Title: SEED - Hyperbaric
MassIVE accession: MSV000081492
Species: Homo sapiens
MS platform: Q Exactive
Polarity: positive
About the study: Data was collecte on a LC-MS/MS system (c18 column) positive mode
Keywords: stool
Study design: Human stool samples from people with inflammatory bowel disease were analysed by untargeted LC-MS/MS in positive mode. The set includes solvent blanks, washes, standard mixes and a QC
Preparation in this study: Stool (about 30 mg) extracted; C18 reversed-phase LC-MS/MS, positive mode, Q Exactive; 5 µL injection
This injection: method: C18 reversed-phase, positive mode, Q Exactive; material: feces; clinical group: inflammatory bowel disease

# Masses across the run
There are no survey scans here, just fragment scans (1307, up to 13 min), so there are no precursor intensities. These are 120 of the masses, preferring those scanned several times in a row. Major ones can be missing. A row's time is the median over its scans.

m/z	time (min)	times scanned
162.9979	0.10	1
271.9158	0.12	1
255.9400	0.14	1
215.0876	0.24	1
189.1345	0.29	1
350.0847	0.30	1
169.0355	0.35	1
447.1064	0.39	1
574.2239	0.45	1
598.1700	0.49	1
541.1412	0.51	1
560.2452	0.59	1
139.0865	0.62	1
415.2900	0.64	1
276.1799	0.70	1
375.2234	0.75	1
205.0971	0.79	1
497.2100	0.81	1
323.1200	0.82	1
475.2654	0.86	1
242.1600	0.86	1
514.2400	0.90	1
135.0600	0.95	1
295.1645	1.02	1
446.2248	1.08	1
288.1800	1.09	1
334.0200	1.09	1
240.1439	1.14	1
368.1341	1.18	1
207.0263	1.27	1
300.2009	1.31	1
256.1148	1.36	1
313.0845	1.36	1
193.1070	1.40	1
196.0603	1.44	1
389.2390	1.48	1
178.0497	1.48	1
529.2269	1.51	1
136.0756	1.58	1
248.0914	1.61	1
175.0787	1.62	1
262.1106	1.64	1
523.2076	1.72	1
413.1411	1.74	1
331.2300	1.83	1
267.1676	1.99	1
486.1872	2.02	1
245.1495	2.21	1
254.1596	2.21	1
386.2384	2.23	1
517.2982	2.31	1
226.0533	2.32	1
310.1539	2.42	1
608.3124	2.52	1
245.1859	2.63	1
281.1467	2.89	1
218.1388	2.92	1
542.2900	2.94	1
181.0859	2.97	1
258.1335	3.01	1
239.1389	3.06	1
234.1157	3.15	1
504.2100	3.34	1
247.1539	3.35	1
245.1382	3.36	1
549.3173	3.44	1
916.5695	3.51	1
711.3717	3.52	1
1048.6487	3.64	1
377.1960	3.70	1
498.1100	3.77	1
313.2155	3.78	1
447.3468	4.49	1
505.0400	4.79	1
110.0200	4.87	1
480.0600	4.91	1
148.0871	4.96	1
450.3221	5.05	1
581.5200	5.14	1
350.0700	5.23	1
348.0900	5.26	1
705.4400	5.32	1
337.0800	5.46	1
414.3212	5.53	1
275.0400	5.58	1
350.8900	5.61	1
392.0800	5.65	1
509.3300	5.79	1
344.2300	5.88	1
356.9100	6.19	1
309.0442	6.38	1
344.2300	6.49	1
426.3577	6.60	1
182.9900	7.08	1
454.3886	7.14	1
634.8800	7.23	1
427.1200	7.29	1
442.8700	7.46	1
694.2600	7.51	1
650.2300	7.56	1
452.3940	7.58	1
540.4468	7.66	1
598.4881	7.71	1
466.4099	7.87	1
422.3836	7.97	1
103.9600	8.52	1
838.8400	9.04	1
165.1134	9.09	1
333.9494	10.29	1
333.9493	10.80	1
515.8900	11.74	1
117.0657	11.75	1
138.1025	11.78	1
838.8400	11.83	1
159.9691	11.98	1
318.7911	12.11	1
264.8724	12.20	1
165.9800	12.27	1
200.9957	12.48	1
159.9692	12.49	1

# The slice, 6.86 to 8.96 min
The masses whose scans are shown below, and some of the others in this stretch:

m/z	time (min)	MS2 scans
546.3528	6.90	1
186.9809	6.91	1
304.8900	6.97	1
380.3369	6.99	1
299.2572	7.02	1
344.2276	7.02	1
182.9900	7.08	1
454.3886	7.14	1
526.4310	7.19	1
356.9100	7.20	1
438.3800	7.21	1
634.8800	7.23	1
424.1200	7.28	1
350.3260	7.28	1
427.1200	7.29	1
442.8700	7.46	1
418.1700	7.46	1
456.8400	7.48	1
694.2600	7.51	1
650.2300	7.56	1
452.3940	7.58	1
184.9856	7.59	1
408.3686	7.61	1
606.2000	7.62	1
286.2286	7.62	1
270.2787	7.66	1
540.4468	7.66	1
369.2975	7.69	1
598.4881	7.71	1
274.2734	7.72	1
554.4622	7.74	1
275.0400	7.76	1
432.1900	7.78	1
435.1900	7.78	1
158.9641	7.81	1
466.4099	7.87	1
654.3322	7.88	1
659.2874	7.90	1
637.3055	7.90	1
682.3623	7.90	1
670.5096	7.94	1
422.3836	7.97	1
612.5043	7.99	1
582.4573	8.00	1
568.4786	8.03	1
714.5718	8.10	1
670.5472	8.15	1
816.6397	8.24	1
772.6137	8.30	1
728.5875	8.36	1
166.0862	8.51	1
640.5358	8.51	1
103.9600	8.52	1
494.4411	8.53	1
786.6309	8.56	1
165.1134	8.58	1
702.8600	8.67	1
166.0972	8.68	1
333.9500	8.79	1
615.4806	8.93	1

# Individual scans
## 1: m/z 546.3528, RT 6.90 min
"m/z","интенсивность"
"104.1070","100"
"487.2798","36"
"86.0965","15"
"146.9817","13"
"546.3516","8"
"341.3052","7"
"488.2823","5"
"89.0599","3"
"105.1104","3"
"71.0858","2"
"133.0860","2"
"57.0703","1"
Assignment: C26H54NO7P, seen as [M+Na]+: LPC 18:0.
Annotated peaks: 57.0703 = C4H9+; 71.0858 = C5H11+; 86.0965 = C5H12N+; 104.1070 = C5H14NO+; 146.9817 = C2H5NaO4P+; 341.3052 = C21H41O3+; 487.2798 = C23H45NaO7P+ (loss of C3H9N); 546.3516 = C26H54NNaO7P+ (precursor)

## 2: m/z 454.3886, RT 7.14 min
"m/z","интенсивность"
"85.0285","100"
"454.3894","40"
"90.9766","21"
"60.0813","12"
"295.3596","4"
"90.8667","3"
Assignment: Ion formula C27H52NO4+; adduct and structure open. Estimated probability 0.97.
Annotated peaks: 60.0813 = C3H10N+; 85.0285 = C4H5O2+; 454.3894 = C27H52NO4+ (precursor)

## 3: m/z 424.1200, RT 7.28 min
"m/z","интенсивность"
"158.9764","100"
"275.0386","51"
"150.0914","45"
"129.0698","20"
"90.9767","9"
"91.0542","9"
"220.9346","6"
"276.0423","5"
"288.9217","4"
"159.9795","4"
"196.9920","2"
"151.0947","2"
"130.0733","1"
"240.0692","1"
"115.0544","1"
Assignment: Fragments with one fitting formula: 150.0914 C9H12NO+, 129.0698 C10H9+, 91.0542 C7H7+.

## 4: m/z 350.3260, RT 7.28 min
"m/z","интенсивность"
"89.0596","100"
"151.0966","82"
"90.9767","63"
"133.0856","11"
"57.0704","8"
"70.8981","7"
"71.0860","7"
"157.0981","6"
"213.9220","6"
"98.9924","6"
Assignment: Ion C19H44NO4+, likely [M+NH4]+ of C19H40O4; structure open. Estimated probability 0.92. Likely class: Organooxygen compounds.
Annotated peaks: 57.0704 = C4H9+; 71.0860 = C5H11+; 151.0966 = C6H15O4+
Structure candidates for C19H40O4 [M+NH4]+, most likely first: 2-[2-(2-tridecoxyethoxy)ethoxy]ethanol, CCCCCCCCCCCCCOCCOCCOCCO: 0.50; 2-[2-(2-tridecan-2-yloxyethoxy)ethoxy]ethanol, CCCCCCCCCCCC(C)OCCOCCOCCO: 0.09; none of these: 0.41

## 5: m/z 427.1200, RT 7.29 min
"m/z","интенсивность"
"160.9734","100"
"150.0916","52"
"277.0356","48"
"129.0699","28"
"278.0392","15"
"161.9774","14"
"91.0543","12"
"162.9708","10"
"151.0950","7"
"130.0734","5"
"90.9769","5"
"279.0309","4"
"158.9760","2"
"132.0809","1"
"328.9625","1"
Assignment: Fragments with one fitting formula: 150.0916 C9H12NO+, 129.0699 C10H9+, 91.0543 C7H7+.

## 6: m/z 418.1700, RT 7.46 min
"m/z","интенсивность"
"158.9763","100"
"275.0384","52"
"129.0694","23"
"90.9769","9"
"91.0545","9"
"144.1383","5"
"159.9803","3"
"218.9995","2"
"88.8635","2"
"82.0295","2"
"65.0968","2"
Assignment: Ion formula C24H30Cl2NO+; adduct and structure open. Estimated probability 0.93.
Annotated peaks: 91.0545 = C7H7+; 129.0694 = C10H9+; 144.1383 = C8H18NO+; 158.9763 = C7H5Cl2+; 275.0384 = C16H13Cl2+

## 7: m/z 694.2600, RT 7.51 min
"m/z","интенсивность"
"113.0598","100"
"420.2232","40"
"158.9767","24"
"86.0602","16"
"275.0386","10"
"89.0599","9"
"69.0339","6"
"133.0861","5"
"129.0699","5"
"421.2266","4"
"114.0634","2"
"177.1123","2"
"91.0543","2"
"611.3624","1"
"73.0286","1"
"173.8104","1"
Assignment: Candidate ion formulas, none certain: C35H40N3O12+ 0.12. Fragments with one fitting formula: 133.0861 C6H13O3+, 129.0699 C10H9+, 113.0598 C6H9O2+, 89.0599 C4H9O2+, 86.0602 C4H8NO+, 69.0339 C4H5O+.

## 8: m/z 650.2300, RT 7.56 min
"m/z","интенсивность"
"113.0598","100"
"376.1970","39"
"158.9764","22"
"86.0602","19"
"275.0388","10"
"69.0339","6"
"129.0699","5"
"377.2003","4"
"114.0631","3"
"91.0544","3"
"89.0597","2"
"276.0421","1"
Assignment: Candidate ion formulas, none certain: C27H40NO17+ 0.72. Under C27H40NO17+: peaks explained: 376.1970 C17H30NO8+, 275.0388 C10H11O9+, 129.0699 C10H9+, 113.0598 C6H9O2+, 69.0339 C4H5O+.

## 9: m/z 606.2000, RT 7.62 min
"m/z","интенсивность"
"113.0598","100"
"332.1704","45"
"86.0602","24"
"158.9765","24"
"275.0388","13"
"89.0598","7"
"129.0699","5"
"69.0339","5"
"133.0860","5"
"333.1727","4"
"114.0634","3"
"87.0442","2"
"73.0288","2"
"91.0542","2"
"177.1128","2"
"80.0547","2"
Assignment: Candidate ion formulas, none certain: C23H37NNaO16+ 0.48; C25H36NO16+ 0.16. Fragments with one fitting formula: 129.0699 C10H9+, 113.0598 C6H9O2+, 89.0598 C4H9O2+, 86.0602 C4H8NO+, 69.0339 C4H5O+.

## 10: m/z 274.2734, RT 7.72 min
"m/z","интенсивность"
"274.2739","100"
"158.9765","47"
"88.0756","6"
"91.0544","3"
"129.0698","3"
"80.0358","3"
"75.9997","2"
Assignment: Ion formula C16H36NO2+; adduct and structure open.

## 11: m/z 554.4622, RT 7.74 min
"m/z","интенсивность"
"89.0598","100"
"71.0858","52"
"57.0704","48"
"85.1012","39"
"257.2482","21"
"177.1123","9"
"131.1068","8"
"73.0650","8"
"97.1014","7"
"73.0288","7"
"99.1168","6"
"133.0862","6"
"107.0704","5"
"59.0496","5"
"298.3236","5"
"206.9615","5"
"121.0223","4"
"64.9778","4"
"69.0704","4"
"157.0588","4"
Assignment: Ion C29H64NO8+, likely [M+NH4]+ of C29H60O8; structure open. Estimated probability 0.95.
Annotated peaks: 57.0704 = C4H9+; 59.0496 = C3H7O+; 69.0704 = C5H9+; 71.0858 = C5H11+; 73.0288 = C3H5O2+; 73.0650 = C4H9O+; 85.1012 = C6H13+; 97.1014 = C7H13+; 99.1168 = C7H15+; 107.0704 = C4H11O3+; 131.1068 = C7H15O2+; 257.2482 = C16H33O2+
Structure candidates for C29H60O8 [M+NH4]+, most likely first: CCCCCCCCCCCCOCC(C)OCC(C)OCC(C)OCCOCCOCCOCCO: 0.24; CCCCCCCCCCCCCOCC(C)OCC(C)OCCOCCOCCOCCOCCO: 0.08; CCCCCCCCCCCCCCOCC(C)OCCOCCOCCOCCOCCOCCO: 0.06; CCCCCCCCCCCCCCCOCCOCCOCCOCCOCCOCCOCCO: 0.06; CCCCCCCCCCCOCC(C)OCC(C)OCC(C)OCC(C)OCCOCCOCCO (in silico): 0.04; none of these: 0.52

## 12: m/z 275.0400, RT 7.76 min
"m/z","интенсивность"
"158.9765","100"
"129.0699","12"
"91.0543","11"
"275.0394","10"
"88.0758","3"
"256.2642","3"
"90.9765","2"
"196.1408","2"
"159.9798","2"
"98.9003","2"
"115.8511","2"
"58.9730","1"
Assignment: Ion formula probably C16H13Cl2+. Estimated probability 0.80.
Annotated peaks: 91.0543 = C7H7+; 129.0699 = C10H9+; 158.9765 = C7H5Cl2+; 275.0394 = C16H13Cl2+ (precursor)

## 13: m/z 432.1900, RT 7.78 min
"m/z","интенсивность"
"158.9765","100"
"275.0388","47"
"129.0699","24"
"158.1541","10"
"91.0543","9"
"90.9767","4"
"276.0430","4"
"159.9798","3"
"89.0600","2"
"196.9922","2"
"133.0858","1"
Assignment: Fragments with one fitting formula: 158.1541 C9H20NO+, 129.0699 C10H9+, 91.0543 C7H7+.

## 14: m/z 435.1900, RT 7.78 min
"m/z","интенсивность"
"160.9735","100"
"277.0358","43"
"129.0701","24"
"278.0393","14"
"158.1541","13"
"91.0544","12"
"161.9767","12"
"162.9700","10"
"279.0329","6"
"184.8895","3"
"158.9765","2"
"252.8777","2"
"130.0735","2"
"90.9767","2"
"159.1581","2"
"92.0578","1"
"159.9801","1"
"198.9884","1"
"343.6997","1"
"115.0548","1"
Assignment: Fragments with one fitting formula: 158.1541 C9H20NO+, 129.0701 C10H9+, 91.0544 C7H7+.

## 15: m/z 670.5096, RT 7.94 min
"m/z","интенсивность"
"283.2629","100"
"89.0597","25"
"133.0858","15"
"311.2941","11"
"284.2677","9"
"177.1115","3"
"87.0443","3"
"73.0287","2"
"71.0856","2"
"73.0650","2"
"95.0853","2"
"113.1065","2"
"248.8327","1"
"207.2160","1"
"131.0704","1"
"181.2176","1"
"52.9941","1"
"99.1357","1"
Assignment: Likely CCCCCCCCCCCCCCCC(=O)OCCOCCOCCOCCOCCOCCOCCOCCOCCO or a close isomer (C34H68O11, [M+NH4]+). Estimated probability 0.73. Likely class: Fatty Acyls.
Annotated peaks: 89.0597 = C4H9O2+; 133.0858 = C6H13O3+; 283.2629 = C18H35O2+; 311.2941 = C20H39O2+

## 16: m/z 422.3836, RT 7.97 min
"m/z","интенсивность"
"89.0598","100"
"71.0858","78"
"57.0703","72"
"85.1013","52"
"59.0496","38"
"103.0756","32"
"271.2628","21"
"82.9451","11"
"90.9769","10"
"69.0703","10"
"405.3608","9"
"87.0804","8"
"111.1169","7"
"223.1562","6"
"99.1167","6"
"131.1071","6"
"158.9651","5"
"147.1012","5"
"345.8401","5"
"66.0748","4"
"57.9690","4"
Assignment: Ion C23H52NO5+, likely [M+NH4]+ of C23H48O5; structure open. Estimated probability 0.91. Likely class: Organooxygen compounds.
Annotated peaks: 57.0703 = C4H9+; 59.0496 = C3H7O+; 69.0703 = C5H9+; 71.0858 = C5H11+; 85.1013 = C6H13+; 87.0804 = C5H11O+; 99.1167 = C7H15+; 103.0756 = C5H11O2+; 111.1169 = C8H15+; 131.1071 = C7H15O2+; 147.1012 = C7H15O3+

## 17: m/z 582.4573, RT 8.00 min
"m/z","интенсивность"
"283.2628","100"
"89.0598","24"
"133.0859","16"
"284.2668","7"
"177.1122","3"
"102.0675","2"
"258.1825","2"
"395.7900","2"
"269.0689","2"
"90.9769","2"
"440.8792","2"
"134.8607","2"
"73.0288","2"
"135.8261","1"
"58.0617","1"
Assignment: Likely CCCCCCCCCCCCCCCC(=O)OCCOCCOCCOCCOCCOCCOCCO or a close isomer (C30H60O9, [M+NH4]+). Estimated probability 0.73.
Annotated peaks: 89.0598 = C4H9O2+; 133.0859 = C6H13O3+; 283.2628 = C18H35O2+

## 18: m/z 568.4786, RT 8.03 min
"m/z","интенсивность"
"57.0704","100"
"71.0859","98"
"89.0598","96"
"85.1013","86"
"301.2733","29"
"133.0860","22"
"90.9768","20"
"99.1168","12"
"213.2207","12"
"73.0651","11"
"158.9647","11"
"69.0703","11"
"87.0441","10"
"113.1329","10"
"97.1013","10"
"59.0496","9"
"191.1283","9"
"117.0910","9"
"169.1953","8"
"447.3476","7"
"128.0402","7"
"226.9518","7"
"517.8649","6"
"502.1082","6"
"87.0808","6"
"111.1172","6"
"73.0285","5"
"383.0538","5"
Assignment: Ion C30H66NO8+, likely [M+NH4]+ of C30H62O8; structure open. Estimated probability 0.98. Likely class: Organooxygen compounds.
Annotated peaks: 57.0704 = C4H9+; 59.0496 = C3H7O+; 69.0703 = C5H9+; 71.0859 = C5H11+; 73.0285 = C3H5O2+; 73.0651 = C4H9O+; 85.1013 = C6H13+; 87.0441 = C4H7O2+; 87.0808 = C5H11O+; 97.1013 = C7H13+; 99.1168 = C7H15+; 111.1172 = C8H15+; 113.1329 = C8H17+; 117.0910 = C6H13O2+; 169.1953 = C12H25+; 191.1283 = C9H19O4+; 213.2207 = C14H29O+; 301.2733 = C18H37O3+

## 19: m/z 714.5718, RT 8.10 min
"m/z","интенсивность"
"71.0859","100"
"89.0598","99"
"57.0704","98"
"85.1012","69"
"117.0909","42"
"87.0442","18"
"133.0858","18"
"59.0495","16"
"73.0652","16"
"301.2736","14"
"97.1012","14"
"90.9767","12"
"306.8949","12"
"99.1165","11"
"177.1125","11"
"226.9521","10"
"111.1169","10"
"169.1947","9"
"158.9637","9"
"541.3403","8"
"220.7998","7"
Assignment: Ion C37H80NO11+, likely [M+NH4]+ of C37H76O11; structure open. Estimated probability 0.93. Likely class: Organooxygen compounds.
Annotated peaks: 57.0704 = C4H9+; 59.0495 = C3H7O+; 71.0859 = C5H11+; 73.0652 = C4H9O+; 85.1012 = C6H13+; 87.0442 = C4H7O2+; 97.1012 = C7H13+; 99.1165 = C7H15+; 111.1169 = C8H15+; 117.0909 = C6H13O2+; 169.1947 = C12H25+; 301.2736 = C18H37O3+

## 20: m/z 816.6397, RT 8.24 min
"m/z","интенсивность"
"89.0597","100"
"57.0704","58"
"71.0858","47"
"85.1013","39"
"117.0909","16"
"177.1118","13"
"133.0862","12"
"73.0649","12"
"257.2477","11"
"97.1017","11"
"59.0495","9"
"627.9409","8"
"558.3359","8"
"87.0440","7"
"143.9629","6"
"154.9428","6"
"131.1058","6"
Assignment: Ion C42H90NO13+, likely [M+NH4]+ of C42H86O13; structure open. Estimated probability 0.96. Likely class: Organooxygen compounds.
Annotated peaks: 57.0704 = C4H9+; 59.0495 = C3H7O+; 71.0858 = C5H11+; 73.0649 = C4H9O+; 85.1013 = C6H13+; 87.0440 = C4H7O2+; 89.0597 = C4H9O2+; 97.1017 = C7H13+; 117.0909 = C6H13O2+; 131.1058 = C7H15O2+; 133.0862 = C6H13O3+; 177.1118 = C8H17O4+; 257.2477 = C16H33O2+
Structure candidates for C42H86O13 [M+NH4]+, most likely first: CCCCCCCCCCCCCCCCCCOCCOCCOCCOCCOCCOCCOCCOCCOCCOCCOCCOCCO: 0.49; none of these: 0.51

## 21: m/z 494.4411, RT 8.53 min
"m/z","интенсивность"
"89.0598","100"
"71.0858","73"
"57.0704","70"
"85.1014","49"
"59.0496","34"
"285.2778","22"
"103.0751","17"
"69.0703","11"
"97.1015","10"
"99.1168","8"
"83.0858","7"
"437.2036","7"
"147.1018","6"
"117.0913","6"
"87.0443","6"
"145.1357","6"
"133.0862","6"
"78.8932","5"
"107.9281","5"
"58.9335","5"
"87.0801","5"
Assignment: Ion C27H60NO6+, likely [M+NH4]+ of C27H56O6; structure open. Estimated probability 0.95. Likely class: Organooxygen compounds.
Annotated peaks: 57.0704 = C4H9+; 59.0496 = C3H7O+; 69.0703 = C5H9+; 71.0858 = C5H11+; 83.0858 = C6H11+; 85.1014 = C6H13+; 87.0443 = C4H7O2+; 87.0801 = C5H11O+; 97.1015 = C7H13+; 99.1168 = C7H15+; 103.0751 = C5H11O2+; 117.0913 = C6H13O2+; 147.1018 = C7H15O3+
Structure candidates for C27H56O6 [M+NH4]+, most likely first: CCCCCCCCCCCCOCC(C)OCC(C)OCC(C)OCC(C)OCC(C)O (in silico): 0.19; CCCCCCCCCCCCOC(C)COC(C)COC(C)COC(C)COC(C)CO: 0.12; none of these: 0.69

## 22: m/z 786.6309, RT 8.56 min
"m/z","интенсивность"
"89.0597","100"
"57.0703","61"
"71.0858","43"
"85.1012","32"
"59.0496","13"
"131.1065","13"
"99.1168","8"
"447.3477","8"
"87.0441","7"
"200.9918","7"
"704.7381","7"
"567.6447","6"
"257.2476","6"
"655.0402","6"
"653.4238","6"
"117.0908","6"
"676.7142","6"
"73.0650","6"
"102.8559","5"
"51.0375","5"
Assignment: Ion C41H88NO12+, likely [M+NH4]+ of C41H84O12; structure open. Estimated probability 0.90. Likely class: Organooxygen compounds.
Annotated peaks: 57.0703 = C4H9+; 59.0496 = C3H7O+; 71.0858 = C5H11+; 73.0650 = C4H9O+; 85.1012 = C6H13+; 87.0441 = C4H7O2+; 99.1168 = C7H15+; 117.0908 = C6H13O2+; 131.1065 = C7H15O2+; 257.2476 = C16H33O2+
Structure candidates for C41H84O12 [M+NH4]+, most likely first: CCCCCCCCCCCCOCC(C)OCC(C)OCC(C)OCC(C)OCC(C)OCC(C)OCC(C)OCCOCCOCCOCCO (in silico): 0.09; CCCCCCCCCCCCCCOCC(C)OCC(C)OCC(C)OCC(C)OCC(C)OCCOCCOCCOCCOCCOCCO: 0.07; CCCCCCCCCCCCCOCC(C)OCC(C)OCC(C)OCC(C)OCC(C)OCC(C)OCCOCCOCCOCCOCCO: 0.07; none of these: 0.77

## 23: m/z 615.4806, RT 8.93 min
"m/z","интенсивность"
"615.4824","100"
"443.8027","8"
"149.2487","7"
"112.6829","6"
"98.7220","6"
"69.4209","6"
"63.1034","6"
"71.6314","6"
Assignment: Ion formula C33H68NaO8+; adduct and structure open. Another ion of the same compound would help confirm this.

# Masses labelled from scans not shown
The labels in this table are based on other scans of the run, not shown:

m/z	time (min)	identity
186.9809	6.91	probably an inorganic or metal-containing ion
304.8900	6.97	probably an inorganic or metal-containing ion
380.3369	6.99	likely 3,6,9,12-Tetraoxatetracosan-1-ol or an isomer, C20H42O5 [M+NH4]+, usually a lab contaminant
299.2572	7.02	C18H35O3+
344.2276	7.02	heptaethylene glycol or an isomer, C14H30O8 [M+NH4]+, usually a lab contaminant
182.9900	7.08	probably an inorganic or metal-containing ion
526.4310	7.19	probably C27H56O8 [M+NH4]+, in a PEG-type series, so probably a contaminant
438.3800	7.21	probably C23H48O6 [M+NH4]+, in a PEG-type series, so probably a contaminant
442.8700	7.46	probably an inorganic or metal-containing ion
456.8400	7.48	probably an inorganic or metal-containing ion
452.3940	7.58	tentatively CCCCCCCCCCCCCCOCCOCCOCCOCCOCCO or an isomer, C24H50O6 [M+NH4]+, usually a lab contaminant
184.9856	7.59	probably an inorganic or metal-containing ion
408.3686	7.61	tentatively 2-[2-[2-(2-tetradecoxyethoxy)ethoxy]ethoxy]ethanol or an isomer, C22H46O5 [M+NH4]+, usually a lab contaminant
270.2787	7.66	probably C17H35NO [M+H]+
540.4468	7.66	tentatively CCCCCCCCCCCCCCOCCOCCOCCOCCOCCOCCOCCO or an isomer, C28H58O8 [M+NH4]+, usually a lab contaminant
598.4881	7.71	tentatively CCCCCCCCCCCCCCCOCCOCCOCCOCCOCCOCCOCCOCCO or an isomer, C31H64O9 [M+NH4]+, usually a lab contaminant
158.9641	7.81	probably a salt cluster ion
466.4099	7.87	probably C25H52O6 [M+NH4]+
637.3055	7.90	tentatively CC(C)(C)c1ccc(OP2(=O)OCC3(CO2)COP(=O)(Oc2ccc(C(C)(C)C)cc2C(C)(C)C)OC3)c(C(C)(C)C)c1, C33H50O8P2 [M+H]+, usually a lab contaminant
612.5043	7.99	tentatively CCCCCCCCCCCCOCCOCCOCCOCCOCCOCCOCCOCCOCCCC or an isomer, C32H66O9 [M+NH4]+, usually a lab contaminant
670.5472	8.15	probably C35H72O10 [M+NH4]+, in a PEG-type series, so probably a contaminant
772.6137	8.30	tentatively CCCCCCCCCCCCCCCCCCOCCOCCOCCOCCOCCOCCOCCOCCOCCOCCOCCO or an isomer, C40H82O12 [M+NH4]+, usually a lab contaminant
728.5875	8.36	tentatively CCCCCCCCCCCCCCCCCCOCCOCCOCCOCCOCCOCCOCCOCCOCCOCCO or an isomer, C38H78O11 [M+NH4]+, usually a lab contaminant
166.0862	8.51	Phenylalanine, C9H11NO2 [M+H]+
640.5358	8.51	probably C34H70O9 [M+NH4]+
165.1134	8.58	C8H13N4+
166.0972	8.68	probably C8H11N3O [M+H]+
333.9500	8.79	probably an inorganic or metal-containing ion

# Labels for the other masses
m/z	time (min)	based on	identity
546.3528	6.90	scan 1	putatively LPC 18:0, C26H54NO7P [M+Na]+
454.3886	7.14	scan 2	C27H52NO4+
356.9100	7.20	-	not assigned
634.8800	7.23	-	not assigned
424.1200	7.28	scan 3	not assigned
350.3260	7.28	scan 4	probably C19H40O4 [M+NH4]+, in a PEG-type series, so probably a contaminant
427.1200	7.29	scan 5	not assigned
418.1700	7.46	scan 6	C24H30Cl2NO+
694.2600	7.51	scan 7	not assigned
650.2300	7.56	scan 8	not assigned
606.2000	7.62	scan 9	not assigned
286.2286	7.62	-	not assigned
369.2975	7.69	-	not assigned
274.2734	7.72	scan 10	probably C16H36NO2+
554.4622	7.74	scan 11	probably C29H60O8 [M+NH4]+
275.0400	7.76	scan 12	tentatively C16H13Cl2+
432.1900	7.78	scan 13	not assigned
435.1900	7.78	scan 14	not assigned
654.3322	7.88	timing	probably [M+NH4]+ of the molecule that gives 637.3055 (C33H50O8P2), usually a lab contaminant
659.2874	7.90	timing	probably [M+Na]+ of the molecule that gives 637.3055 (C33H50O8P2), usually a lab contaminant
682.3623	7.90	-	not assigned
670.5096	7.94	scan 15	likely CCCCCCCCCCCCCCCC(=O)OCCOCCOCCOCCOCCOCCOCCOCCOCCO or an isomer, C34H68O11 [M+NH4]+, usually a lab contaminant
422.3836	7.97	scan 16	probably C23H48O5 [M+NH4]+
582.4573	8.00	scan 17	likely CCCCCCCCCCCCCCCC(=O)OCCOCCOCCOCCOCCOCCOCCO or an isomer, C30H60O9 [M+NH4]+, usually a lab contaminant
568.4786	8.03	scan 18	probably C30H62O8 [M+NH4]+
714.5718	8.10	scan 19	probably C37H76O11 [M+NH4]+, in a PEG-type series, so probably a contaminant
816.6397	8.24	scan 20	probably C42H86O13 [M+NH4]+
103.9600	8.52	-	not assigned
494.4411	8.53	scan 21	probably C27H56O6 [M+NH4]+, in a PEG-type series, so probably a contaminant
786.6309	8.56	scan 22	probably C41H84O12 [M+NH4]+
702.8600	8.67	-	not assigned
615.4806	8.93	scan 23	probably C33H68NaO8+

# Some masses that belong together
- At 7.90 min, 3 masses probably come from one molecule, tentatively CC(C)(C)c1ccc(OP2(=O)OCC3(CO2)COP(=O)(Oc2ccc(C(C)(C)C)cc2C(C)(C)C)OC3)c(C(C)(C)C)c1 (C33H50O8P2), usually a lab contaminant: 637.3055 [M+H]+, 659.2874 [M+Na]+ and 654.3322 [M+NH4]+.